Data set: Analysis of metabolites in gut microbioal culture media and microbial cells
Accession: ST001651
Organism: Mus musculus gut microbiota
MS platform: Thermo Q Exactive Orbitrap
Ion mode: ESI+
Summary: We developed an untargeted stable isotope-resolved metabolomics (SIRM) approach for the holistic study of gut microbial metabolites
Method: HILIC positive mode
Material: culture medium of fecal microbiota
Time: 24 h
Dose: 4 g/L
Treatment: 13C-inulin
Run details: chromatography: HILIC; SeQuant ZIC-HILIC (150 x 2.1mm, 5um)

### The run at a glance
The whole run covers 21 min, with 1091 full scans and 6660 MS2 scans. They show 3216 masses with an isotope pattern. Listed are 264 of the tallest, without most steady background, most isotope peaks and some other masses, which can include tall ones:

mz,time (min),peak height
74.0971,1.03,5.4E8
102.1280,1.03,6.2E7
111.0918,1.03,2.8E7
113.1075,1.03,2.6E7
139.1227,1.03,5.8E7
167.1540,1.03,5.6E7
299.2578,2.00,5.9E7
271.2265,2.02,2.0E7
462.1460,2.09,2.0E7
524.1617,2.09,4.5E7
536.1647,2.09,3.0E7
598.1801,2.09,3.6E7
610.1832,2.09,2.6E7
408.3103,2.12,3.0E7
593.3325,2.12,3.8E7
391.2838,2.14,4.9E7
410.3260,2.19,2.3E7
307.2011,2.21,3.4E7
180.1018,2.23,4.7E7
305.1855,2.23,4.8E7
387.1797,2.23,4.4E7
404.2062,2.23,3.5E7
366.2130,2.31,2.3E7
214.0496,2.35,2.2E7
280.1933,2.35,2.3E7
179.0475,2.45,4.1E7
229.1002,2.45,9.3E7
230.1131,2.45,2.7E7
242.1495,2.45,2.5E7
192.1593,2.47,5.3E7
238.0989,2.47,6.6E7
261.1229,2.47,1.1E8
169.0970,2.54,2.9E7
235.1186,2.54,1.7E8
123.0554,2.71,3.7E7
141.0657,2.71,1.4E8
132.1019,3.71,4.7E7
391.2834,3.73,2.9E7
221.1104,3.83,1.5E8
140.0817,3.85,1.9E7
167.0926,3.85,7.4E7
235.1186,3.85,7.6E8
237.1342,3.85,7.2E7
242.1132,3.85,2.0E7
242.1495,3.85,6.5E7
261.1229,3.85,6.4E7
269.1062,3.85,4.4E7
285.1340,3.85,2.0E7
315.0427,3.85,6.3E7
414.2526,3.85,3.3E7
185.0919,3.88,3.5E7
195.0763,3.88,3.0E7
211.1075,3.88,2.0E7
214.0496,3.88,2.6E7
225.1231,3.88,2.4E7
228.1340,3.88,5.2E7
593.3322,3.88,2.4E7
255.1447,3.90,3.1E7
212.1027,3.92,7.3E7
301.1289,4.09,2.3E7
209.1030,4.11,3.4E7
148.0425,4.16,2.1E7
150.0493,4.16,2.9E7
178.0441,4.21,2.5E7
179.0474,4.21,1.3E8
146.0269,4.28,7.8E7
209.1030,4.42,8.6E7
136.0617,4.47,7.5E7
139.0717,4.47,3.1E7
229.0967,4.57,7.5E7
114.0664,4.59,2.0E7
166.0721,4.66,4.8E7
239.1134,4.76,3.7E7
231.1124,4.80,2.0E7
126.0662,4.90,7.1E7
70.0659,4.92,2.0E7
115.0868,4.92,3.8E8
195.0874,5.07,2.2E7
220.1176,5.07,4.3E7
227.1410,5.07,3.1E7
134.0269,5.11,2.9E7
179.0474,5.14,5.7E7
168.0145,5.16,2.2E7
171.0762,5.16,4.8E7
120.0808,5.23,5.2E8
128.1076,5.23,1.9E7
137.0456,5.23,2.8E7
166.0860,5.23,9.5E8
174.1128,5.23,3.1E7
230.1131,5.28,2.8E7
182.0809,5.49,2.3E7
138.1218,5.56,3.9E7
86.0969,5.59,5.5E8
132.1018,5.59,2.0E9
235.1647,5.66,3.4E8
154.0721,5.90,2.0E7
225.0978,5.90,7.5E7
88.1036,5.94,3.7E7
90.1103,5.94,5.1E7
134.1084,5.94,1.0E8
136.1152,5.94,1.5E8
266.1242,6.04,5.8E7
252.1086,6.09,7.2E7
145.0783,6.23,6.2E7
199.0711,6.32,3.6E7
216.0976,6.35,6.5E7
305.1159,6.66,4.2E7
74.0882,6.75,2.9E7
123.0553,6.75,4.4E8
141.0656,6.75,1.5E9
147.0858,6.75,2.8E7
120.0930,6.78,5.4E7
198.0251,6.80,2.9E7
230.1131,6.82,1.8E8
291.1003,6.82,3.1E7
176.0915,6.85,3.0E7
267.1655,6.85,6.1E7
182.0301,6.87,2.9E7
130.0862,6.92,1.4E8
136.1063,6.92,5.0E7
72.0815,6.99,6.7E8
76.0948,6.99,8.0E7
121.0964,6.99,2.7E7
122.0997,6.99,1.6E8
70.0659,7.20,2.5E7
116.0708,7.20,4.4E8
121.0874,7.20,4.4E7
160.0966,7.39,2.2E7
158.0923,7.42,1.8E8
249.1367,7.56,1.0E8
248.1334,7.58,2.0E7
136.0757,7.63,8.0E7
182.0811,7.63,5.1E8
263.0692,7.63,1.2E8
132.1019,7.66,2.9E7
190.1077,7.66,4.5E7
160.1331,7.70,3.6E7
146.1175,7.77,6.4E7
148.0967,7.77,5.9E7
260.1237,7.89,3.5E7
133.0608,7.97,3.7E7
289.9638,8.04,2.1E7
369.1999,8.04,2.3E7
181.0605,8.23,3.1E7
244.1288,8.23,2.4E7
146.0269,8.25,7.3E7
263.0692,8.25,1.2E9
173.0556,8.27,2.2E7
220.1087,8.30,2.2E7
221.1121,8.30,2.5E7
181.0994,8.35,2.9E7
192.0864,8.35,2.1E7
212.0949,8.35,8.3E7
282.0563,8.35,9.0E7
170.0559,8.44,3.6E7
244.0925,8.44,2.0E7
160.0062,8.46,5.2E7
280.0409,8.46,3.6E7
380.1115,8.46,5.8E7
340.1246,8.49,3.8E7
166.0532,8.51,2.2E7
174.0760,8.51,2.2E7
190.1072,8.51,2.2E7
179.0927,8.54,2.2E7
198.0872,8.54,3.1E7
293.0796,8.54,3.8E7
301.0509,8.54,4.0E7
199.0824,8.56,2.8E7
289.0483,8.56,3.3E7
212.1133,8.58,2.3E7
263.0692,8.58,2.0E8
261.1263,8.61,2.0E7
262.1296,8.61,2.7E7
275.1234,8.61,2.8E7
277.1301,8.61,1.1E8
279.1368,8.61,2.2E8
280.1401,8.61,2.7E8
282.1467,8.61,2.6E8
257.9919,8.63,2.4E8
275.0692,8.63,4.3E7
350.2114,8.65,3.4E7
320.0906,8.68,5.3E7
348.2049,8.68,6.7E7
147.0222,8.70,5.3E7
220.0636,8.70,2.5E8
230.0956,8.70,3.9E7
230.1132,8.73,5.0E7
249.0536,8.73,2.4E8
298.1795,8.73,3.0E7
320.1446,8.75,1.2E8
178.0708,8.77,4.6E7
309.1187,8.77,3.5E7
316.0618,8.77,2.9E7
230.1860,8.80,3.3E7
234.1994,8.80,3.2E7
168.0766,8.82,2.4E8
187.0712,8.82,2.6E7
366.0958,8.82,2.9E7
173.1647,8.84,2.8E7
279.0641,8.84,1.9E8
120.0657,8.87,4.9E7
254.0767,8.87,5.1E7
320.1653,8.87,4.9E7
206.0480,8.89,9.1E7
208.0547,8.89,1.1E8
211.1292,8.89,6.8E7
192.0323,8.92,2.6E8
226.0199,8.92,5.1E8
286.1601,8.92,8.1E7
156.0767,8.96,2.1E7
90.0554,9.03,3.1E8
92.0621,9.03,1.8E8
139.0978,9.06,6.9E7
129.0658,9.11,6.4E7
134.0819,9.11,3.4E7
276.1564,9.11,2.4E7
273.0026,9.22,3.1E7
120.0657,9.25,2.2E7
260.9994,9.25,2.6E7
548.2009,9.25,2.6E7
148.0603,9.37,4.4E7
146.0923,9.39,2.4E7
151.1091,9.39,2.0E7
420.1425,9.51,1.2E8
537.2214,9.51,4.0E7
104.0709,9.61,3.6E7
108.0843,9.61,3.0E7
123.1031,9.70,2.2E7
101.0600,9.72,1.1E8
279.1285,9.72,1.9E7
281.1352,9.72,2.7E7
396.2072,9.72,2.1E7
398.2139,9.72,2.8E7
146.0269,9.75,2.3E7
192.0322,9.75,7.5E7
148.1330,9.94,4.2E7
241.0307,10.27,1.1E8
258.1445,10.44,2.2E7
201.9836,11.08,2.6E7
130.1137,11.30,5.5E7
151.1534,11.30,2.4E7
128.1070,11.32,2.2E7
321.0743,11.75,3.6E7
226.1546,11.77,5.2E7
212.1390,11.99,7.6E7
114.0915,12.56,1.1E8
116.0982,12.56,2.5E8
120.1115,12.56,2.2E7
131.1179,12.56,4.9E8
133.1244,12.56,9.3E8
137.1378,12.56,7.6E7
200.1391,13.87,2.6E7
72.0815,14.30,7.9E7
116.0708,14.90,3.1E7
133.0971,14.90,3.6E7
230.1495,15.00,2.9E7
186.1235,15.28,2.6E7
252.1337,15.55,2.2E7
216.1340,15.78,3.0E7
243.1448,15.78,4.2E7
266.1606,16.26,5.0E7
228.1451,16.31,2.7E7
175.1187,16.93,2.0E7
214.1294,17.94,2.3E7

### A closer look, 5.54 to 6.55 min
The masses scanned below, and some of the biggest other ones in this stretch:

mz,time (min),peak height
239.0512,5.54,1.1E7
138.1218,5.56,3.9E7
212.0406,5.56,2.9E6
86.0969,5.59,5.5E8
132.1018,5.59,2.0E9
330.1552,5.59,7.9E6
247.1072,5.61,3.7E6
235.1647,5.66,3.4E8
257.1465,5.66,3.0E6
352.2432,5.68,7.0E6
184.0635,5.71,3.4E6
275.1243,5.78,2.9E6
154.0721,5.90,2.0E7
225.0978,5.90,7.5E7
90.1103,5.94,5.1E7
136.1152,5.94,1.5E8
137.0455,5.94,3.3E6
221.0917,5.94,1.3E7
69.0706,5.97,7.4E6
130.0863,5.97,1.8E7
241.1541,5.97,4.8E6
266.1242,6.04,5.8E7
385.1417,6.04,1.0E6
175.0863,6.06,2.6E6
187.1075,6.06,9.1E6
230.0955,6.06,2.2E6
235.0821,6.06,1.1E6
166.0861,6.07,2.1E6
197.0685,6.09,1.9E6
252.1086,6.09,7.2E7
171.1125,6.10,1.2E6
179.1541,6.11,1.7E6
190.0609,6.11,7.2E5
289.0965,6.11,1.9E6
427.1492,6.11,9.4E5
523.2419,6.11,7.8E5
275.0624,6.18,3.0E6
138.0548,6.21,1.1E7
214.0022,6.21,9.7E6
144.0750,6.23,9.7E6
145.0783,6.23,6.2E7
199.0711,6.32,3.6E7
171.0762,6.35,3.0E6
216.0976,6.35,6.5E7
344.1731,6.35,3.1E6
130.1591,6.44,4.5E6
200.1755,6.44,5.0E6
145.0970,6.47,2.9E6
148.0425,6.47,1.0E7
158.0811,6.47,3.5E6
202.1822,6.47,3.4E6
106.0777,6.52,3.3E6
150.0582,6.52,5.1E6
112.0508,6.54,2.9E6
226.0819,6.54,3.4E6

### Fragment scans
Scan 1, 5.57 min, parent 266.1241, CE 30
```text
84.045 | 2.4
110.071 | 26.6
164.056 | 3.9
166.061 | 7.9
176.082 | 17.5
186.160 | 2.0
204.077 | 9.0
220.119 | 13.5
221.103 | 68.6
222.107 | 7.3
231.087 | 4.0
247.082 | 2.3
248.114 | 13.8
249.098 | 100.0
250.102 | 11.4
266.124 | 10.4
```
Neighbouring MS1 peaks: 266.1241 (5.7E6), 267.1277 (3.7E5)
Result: C11H16N5O3+; most likely C11H15N5O3 as [M+H]+. No structure assigned. Estimated probability 0.93. Class: Carboxylic acids and derivatives.
Ranked candidates:
- 0.19 NC(=O)CCC1NC(=O)C(Cc2cnc[nH]2)NC1=O as [M+H]+ (in silico)
- 0.04 glutaminylhistidine, NC(=O)CCC(N)C(=O)NC(Cc1cnc[nH]1)C(=O)O as [M+H-H2O]+
- 0.77 none of these

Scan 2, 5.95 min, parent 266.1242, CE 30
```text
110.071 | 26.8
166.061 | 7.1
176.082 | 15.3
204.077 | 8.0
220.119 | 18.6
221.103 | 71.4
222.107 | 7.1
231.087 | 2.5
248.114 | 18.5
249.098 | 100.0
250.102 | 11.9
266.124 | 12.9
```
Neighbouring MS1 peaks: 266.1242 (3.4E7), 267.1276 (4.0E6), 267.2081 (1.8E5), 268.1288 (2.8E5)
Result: C11H16N5O3+; most likely C11H15N5O3 as [M+H]+. No structure assigned. Estimated probability 0.93. Class: Carboxylic acids and derivatives.
Ranked candidates:
- 0.19 NC(=O)CCC1NC(=O)C(Cc2cnc[nH]2)NC1=O as [M+H]+ (in silico)
- 0.04 glutaminylhistidine, NC(=O)CCC(N)C(=O)NC(Cc1cnc[nH]1)C(=O)O as [M+H-H2O]+
- 0.77 none of these

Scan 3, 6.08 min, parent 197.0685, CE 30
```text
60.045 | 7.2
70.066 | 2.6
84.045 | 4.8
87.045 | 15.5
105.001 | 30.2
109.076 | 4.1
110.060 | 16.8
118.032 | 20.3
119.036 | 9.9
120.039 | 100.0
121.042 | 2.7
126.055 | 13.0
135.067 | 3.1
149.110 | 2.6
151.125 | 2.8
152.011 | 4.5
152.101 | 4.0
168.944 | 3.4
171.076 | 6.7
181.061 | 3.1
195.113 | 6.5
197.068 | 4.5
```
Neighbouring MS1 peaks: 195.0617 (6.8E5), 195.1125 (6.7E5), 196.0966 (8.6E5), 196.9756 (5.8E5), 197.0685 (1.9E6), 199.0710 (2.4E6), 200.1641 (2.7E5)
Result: Fragments with one fitting formula: 126.055 C6H8NO2+, 87.045 C4H7O2+.

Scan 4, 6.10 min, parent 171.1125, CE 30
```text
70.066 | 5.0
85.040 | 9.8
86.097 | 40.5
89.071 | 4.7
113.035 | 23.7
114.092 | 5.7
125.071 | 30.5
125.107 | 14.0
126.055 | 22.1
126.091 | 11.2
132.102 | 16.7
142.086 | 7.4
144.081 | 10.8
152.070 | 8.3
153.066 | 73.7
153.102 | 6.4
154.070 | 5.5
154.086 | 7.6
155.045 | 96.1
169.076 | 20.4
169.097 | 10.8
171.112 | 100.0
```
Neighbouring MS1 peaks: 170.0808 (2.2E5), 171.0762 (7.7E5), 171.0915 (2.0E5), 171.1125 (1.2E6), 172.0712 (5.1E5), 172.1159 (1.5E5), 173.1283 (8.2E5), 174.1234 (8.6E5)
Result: The ion is C8H15N2O2+.

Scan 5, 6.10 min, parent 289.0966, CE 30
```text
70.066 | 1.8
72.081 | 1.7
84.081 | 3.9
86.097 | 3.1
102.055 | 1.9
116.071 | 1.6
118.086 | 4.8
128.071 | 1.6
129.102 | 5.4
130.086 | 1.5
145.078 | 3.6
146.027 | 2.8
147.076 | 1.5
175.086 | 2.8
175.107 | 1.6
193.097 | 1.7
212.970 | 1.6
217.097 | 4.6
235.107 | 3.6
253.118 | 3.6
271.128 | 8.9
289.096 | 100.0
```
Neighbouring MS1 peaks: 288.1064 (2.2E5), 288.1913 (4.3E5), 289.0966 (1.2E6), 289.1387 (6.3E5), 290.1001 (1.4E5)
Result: Fragments with one fitting formula: 129.102 C6H13N2O+, 118.086 C5H12NO2+, 102.055 C4H8NO2+, 86.097 C5H12N+, 84.081 C5H10N+. Possible markers: 86.097 (leucine or isoleucine immonium), 84.081 (lysine or pipecolate immonium).

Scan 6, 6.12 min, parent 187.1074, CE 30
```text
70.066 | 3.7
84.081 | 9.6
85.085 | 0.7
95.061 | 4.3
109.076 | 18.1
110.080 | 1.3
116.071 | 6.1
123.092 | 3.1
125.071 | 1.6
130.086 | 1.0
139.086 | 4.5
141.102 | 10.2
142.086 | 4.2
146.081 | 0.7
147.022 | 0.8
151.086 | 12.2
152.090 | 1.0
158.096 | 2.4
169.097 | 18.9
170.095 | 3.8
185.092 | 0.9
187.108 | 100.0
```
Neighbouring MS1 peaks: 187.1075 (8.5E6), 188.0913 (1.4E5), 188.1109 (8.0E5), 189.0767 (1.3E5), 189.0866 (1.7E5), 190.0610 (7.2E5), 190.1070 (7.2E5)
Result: The ion is C8H15N2O3+. Estimated probability 0.99.

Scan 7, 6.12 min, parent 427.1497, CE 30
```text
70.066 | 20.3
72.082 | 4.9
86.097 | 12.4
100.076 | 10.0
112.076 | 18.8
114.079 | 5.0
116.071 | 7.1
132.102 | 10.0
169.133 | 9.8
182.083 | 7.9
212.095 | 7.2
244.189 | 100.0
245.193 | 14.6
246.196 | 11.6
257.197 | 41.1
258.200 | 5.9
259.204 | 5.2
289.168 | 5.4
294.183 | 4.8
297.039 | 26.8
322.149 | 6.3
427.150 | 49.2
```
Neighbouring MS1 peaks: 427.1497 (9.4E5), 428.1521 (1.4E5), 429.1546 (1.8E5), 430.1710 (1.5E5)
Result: Ranked ion formulas (unconfirmed): C14H29N4O7P2+ 0.11. Fragments with one fitting formula: 132.102 C6H14NO2+, 112.076 C6H10NO+, 100.076 C5H10NO+, 86.097 C5H12N+, 70.066 C4H8N+. Possible markers: 70.066 (proline immonium).

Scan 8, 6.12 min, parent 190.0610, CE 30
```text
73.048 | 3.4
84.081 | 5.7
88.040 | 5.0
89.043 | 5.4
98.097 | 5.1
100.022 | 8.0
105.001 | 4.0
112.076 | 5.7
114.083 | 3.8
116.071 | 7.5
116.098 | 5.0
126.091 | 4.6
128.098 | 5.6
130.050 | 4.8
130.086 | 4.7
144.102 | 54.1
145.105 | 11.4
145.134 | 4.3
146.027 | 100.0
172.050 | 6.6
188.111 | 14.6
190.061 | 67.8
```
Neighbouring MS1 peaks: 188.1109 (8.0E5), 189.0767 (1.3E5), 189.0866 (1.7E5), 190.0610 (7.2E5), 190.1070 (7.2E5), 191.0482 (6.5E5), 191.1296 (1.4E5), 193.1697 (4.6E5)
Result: Fragments with one fitting formula: 112.076 C6H10NO+.

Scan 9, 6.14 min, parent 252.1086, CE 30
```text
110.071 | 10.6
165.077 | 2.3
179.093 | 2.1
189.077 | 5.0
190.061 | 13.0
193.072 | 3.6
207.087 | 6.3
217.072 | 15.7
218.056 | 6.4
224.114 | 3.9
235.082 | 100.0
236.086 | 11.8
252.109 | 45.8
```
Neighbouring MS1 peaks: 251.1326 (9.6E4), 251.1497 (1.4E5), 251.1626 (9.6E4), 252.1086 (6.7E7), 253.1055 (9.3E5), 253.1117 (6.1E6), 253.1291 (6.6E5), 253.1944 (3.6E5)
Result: C10H14N5O3+; most likely C10H13N5O3 as [M+H]+. No structure assigned. Estimated probability 0.84. Class: Carboxylic acids and derivatives.
Ranked candidates:
- 0.20 NC(=O)CC1NC(=O)C(Cc2cnc[nH]2)NC1=O as [M+H]+ (in silico)
- 0.04 Asparaginyl-Histidine, NC(=O)CC(N)C(=O)NC(Cc1c[nH]cn1)C(=O)O as [M+H-H2O]+
- 0.76 none of these

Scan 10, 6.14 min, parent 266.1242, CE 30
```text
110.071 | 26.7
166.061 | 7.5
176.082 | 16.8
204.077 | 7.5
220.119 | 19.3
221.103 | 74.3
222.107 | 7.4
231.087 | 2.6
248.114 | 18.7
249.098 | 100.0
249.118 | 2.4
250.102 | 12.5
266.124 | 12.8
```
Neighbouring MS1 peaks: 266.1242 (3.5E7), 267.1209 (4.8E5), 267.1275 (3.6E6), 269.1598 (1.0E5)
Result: C11H16N5O3+; most likely C11H15N5O3 as [M+H]+. No structure assigned. Estimated probability 0.93. Class: Carboxylic acids and derivatives.
Ranked candidates:
- 0.19 NC(=O)CCC1NC(=O)C(Cc2cnc[nH]2)NC1=O as [M+H]+ (in silico)
- 0.04 glutaminylhistidine, NC(=O)CCC(N)C(=O)NC(Cc1cnc[nH]1)C(=O)O as [M+H-H2O]+
- 0.77 none of these

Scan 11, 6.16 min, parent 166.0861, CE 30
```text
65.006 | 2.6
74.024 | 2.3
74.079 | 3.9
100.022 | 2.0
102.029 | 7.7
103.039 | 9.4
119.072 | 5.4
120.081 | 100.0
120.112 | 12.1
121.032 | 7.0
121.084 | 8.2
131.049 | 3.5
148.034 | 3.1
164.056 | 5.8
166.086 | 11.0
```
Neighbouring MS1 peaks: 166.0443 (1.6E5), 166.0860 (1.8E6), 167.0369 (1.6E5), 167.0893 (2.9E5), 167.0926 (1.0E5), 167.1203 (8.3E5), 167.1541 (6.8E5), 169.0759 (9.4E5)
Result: The ion is C9H12NO2+. Estimated probability 1.00.

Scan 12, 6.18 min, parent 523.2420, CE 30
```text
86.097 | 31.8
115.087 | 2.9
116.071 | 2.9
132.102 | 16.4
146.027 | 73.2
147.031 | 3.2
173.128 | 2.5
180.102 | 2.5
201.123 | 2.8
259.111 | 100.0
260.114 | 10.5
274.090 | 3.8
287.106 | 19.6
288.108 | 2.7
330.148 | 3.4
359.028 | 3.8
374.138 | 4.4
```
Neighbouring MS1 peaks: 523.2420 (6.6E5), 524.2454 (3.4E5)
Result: Fragments with one fitting formula: 132.102 C6H14NO2+, 86.097 C5H12N+. Possible markers: 86.097 (leucine or isoleucine immonium).

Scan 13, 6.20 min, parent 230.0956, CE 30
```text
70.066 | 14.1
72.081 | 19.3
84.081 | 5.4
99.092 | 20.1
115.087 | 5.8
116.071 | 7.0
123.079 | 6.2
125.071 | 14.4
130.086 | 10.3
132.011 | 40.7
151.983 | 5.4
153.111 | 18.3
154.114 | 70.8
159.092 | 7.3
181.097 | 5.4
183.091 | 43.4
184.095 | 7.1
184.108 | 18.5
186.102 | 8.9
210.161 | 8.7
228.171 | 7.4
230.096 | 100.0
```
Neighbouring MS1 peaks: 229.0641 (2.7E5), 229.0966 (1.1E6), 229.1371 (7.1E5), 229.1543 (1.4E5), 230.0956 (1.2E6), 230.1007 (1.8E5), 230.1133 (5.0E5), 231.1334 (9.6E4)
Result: Fragments with one fitting formula: 130.086 C6H12NO2+, 125.071 C6H9N2O+, 99.092 C5H11N2+, 72.081 C4H10N+, 70.066 C4H8N+. Possible markers: 70.066 (proline immonium).

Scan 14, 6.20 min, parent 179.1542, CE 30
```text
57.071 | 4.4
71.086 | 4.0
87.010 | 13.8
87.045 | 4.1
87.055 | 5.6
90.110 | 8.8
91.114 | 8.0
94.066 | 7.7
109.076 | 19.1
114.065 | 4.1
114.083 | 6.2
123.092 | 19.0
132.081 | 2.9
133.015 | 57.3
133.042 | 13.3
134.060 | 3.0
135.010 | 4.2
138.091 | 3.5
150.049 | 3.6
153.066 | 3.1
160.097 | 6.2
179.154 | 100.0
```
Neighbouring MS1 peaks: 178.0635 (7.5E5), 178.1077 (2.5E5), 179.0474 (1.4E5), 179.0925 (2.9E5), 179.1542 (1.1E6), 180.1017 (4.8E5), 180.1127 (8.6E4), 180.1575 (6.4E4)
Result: C11H19N2+; most likely C11H18N2 as [M+H]+. No structure assigned.

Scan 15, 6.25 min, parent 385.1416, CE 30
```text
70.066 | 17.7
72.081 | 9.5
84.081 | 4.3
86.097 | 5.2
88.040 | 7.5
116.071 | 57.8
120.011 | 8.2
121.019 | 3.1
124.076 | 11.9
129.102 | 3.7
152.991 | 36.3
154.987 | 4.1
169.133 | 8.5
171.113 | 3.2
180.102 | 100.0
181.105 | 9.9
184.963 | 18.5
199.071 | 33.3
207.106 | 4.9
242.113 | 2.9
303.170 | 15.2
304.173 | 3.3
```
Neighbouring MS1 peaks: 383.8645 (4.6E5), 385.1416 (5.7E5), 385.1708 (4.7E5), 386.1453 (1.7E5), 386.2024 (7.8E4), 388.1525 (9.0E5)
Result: Fragments with one fitting formula: 124.076 C7H10NO+, 116.071 C5H10NO2+, 88.040 C3H6NO2+, 72.081 C4H10N+, 70.066 C4H8N+. Possible markers: 70.066 (proline immonium).

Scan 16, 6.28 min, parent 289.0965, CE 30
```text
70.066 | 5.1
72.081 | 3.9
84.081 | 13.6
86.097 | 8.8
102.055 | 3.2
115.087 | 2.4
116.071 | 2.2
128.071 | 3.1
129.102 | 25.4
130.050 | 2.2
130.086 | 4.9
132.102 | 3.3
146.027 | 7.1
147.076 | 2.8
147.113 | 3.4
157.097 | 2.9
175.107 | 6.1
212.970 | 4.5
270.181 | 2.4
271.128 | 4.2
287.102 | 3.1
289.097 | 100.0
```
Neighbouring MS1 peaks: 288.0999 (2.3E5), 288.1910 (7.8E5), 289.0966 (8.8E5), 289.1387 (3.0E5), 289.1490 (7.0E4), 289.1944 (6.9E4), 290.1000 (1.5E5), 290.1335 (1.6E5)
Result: Ranked ion formulas (unconfirmed): C18H13N2O2+ 0.44; C10H17N4O4S+ 0.17. Fragments with one fitting formula: 130.086 C6H12NO2+, 129.102 C6H13N2O+, 86.097 C5H12N+, 84.081 C5H10N+, 70.066 C4H8N+. Possible markers: 86.097 (leucine or isoleucine immonium), 84.081 (lysine or pipecolate immonium), 70.066 (proline immonium).

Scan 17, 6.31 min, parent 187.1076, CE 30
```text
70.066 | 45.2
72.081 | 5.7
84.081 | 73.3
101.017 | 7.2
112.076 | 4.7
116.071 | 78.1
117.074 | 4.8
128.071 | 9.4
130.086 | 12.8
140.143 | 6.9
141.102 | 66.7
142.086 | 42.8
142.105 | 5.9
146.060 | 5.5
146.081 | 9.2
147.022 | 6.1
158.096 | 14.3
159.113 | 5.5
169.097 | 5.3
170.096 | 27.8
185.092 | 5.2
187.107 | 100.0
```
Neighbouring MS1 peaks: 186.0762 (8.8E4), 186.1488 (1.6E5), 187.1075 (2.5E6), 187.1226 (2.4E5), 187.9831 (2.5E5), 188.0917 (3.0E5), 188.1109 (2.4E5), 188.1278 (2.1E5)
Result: The ion is C8H15N2O3+. Estimated probability 1.00. Class: Carboxylic acids and derivatives.

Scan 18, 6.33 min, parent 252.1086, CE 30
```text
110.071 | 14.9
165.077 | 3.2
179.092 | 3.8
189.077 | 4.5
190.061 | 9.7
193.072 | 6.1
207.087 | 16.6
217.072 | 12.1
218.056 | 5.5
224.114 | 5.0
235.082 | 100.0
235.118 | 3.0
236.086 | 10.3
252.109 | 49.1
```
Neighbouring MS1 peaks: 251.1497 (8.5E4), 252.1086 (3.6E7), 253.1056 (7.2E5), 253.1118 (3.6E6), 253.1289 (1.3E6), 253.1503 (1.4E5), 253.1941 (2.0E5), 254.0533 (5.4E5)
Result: C10H14N5O3+; most likely C10H13N5O3 as [M+H]+. No structure assigned. Estimated probability 0.84. Class: Carboxylic acids and derivatives.
Ranked candidates:
- 0.20 NC(=O)CC1NC(=O)C(Cc2cnc[nH]2)NC1=O as [M+H]+ (in silico)
- 0.04 Asparaginyl-Histidine, NC(=O)CC(N)C(=O)NC(Cc1c[nH]cn1)C(=O)O as [M+H-H2O]+
- 0.76 none of these

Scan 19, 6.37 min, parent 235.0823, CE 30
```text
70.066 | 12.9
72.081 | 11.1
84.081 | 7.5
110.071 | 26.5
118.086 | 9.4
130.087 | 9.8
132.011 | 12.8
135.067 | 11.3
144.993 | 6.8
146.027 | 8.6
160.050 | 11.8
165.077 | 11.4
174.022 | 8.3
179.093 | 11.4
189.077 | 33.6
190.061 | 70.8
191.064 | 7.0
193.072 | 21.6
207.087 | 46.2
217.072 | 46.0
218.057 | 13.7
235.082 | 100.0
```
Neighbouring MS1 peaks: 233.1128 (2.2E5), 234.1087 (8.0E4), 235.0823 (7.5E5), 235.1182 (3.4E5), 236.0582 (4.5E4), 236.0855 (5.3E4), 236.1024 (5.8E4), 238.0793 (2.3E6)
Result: This mass peaks at the same time as that of scan 9, and the two masses fit one molecule, C10H13N5O3, as [M+H]+ there and [M+H-NH3]+ here. So this ion is probably C10H11N4O3+.

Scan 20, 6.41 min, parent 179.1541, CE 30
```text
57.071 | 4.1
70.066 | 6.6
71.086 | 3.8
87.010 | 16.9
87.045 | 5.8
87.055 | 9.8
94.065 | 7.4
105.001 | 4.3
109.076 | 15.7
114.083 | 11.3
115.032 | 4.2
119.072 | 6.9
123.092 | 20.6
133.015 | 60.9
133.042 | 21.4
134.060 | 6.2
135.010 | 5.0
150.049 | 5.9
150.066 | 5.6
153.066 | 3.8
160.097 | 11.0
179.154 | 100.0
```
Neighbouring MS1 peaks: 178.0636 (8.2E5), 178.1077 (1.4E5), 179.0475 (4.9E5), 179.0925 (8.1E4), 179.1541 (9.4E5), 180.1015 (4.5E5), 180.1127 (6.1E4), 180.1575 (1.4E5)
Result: C11H19N2+; most likely C11H18N2 as [M+H]+. No structure assigned.

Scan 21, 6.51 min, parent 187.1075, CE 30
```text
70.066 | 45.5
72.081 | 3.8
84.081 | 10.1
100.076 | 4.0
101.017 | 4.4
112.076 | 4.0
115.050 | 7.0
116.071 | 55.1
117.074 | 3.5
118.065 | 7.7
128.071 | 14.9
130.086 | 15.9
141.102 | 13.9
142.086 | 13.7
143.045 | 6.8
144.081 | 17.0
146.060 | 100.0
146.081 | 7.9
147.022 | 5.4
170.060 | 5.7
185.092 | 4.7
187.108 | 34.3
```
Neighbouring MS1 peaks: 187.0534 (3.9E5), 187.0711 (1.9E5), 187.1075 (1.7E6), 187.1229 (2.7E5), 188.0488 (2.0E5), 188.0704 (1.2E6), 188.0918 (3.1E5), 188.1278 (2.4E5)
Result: C8H15N2O3+; most likely C8H14N2O3 as [M+H]+. No structure assigned. Estimated probability 0.94. Class: Carboxylic acids and derivatives.
Ranked candidates for C8H14N2O3 [M+H]+:
- 0.17 Alanyl-proline, CC(N)C(=O)N1CCCC1C(=O)O
- 0.83 none of these

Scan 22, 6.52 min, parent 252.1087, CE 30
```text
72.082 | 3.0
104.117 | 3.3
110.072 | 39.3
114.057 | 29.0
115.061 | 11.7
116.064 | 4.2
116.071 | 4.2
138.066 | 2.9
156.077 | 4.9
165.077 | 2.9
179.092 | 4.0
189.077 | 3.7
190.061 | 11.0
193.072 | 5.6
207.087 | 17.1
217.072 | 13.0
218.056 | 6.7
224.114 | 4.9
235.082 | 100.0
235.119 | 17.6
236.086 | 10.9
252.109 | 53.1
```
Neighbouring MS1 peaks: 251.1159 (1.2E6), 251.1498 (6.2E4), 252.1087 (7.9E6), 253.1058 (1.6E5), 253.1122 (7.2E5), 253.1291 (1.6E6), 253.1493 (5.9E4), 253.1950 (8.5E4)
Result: C10H14N5O3+; most likely C10H13N5O3 as [M+H]+. No structure assigned. Estimated probability 0.81. Class: Carboxylic acids and derivatives.
Ranked candidates:
- 0.20 NC(=O)CC1NC(=O)C(Cc2cnc[nH]2)NC1=O as [M+H]+ (in silico)
- 0.04 Asparaginyl-Histidine, NC(=O)CC(N)C(=O)NC(Cc1c[nH]cn1)C(=O)O as [M+H-H2O]+
- 0.76 none of these

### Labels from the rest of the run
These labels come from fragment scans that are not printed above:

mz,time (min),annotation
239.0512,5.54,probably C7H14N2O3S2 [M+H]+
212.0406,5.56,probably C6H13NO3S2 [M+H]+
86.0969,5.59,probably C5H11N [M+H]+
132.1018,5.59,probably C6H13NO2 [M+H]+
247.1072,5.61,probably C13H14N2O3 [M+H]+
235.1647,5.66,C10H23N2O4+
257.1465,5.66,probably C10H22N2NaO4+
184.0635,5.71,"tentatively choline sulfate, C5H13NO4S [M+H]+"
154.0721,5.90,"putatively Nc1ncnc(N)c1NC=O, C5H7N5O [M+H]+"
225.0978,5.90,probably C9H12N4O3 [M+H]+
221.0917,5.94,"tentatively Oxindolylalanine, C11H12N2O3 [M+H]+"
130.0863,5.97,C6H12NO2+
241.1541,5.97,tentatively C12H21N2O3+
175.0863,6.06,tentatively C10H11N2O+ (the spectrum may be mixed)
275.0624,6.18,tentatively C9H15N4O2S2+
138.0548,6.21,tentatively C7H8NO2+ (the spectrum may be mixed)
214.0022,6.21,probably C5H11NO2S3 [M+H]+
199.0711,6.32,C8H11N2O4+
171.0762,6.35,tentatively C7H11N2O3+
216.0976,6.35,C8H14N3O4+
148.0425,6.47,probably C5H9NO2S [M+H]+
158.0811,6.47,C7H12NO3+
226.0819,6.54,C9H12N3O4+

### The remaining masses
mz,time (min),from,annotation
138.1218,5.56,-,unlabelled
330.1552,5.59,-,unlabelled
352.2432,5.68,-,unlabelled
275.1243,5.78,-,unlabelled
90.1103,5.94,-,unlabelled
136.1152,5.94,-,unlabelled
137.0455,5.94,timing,probably [M+H-NH3]+ of the molecule that gives 154.0721 (putatively Nc1ncnc(N)c1NC=O)
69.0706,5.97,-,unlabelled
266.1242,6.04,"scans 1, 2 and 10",probably C11H15N5O3 [M+H]+
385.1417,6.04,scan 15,unlabelled
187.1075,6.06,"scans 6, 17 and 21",probably C8H14N2O3 [M+H]+
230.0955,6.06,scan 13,unlabelled
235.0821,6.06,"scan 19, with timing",probably [M+H-NH3]+ of the molecule that gives 252.1086 (C10H13N5O3)
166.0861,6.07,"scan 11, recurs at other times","C9H12NO2+ (perhaps background, or a peak's tail)"
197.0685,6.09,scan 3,unlabelled
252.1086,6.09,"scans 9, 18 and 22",probably C10H13N5O3 [M+H]+
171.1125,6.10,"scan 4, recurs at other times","probably C8H15N2O2+ (perhaps background, or a peak's tail)"
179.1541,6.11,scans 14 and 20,probably C11H18N2 [M+H]+
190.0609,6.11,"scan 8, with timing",probably an in-source fragment of the molecule that gives 252.1086 (C10H13N5O3)
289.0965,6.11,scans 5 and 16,unlabelled
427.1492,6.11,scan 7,unlabelled
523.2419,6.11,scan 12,unlabelled
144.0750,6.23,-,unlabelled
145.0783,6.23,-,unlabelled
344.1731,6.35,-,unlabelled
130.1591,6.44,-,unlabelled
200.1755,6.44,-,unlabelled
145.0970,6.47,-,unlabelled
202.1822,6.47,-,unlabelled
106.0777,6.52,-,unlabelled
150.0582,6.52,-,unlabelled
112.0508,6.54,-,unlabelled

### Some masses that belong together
- At 5.90 min, 2 masses probably come from one molecule, putatively Nc1ncnc(N)c1NC=O (C5H7N5O): 154.0721 [M+H]+ and 137.0455 [M+H-NH3]+.
- At 6.09 min, 3 masses probably come from one molecule, C10H13N5O3: 252.1086 [M+H]+, 235.0821 [M+H-NH3]+ and 190.0609 fragment.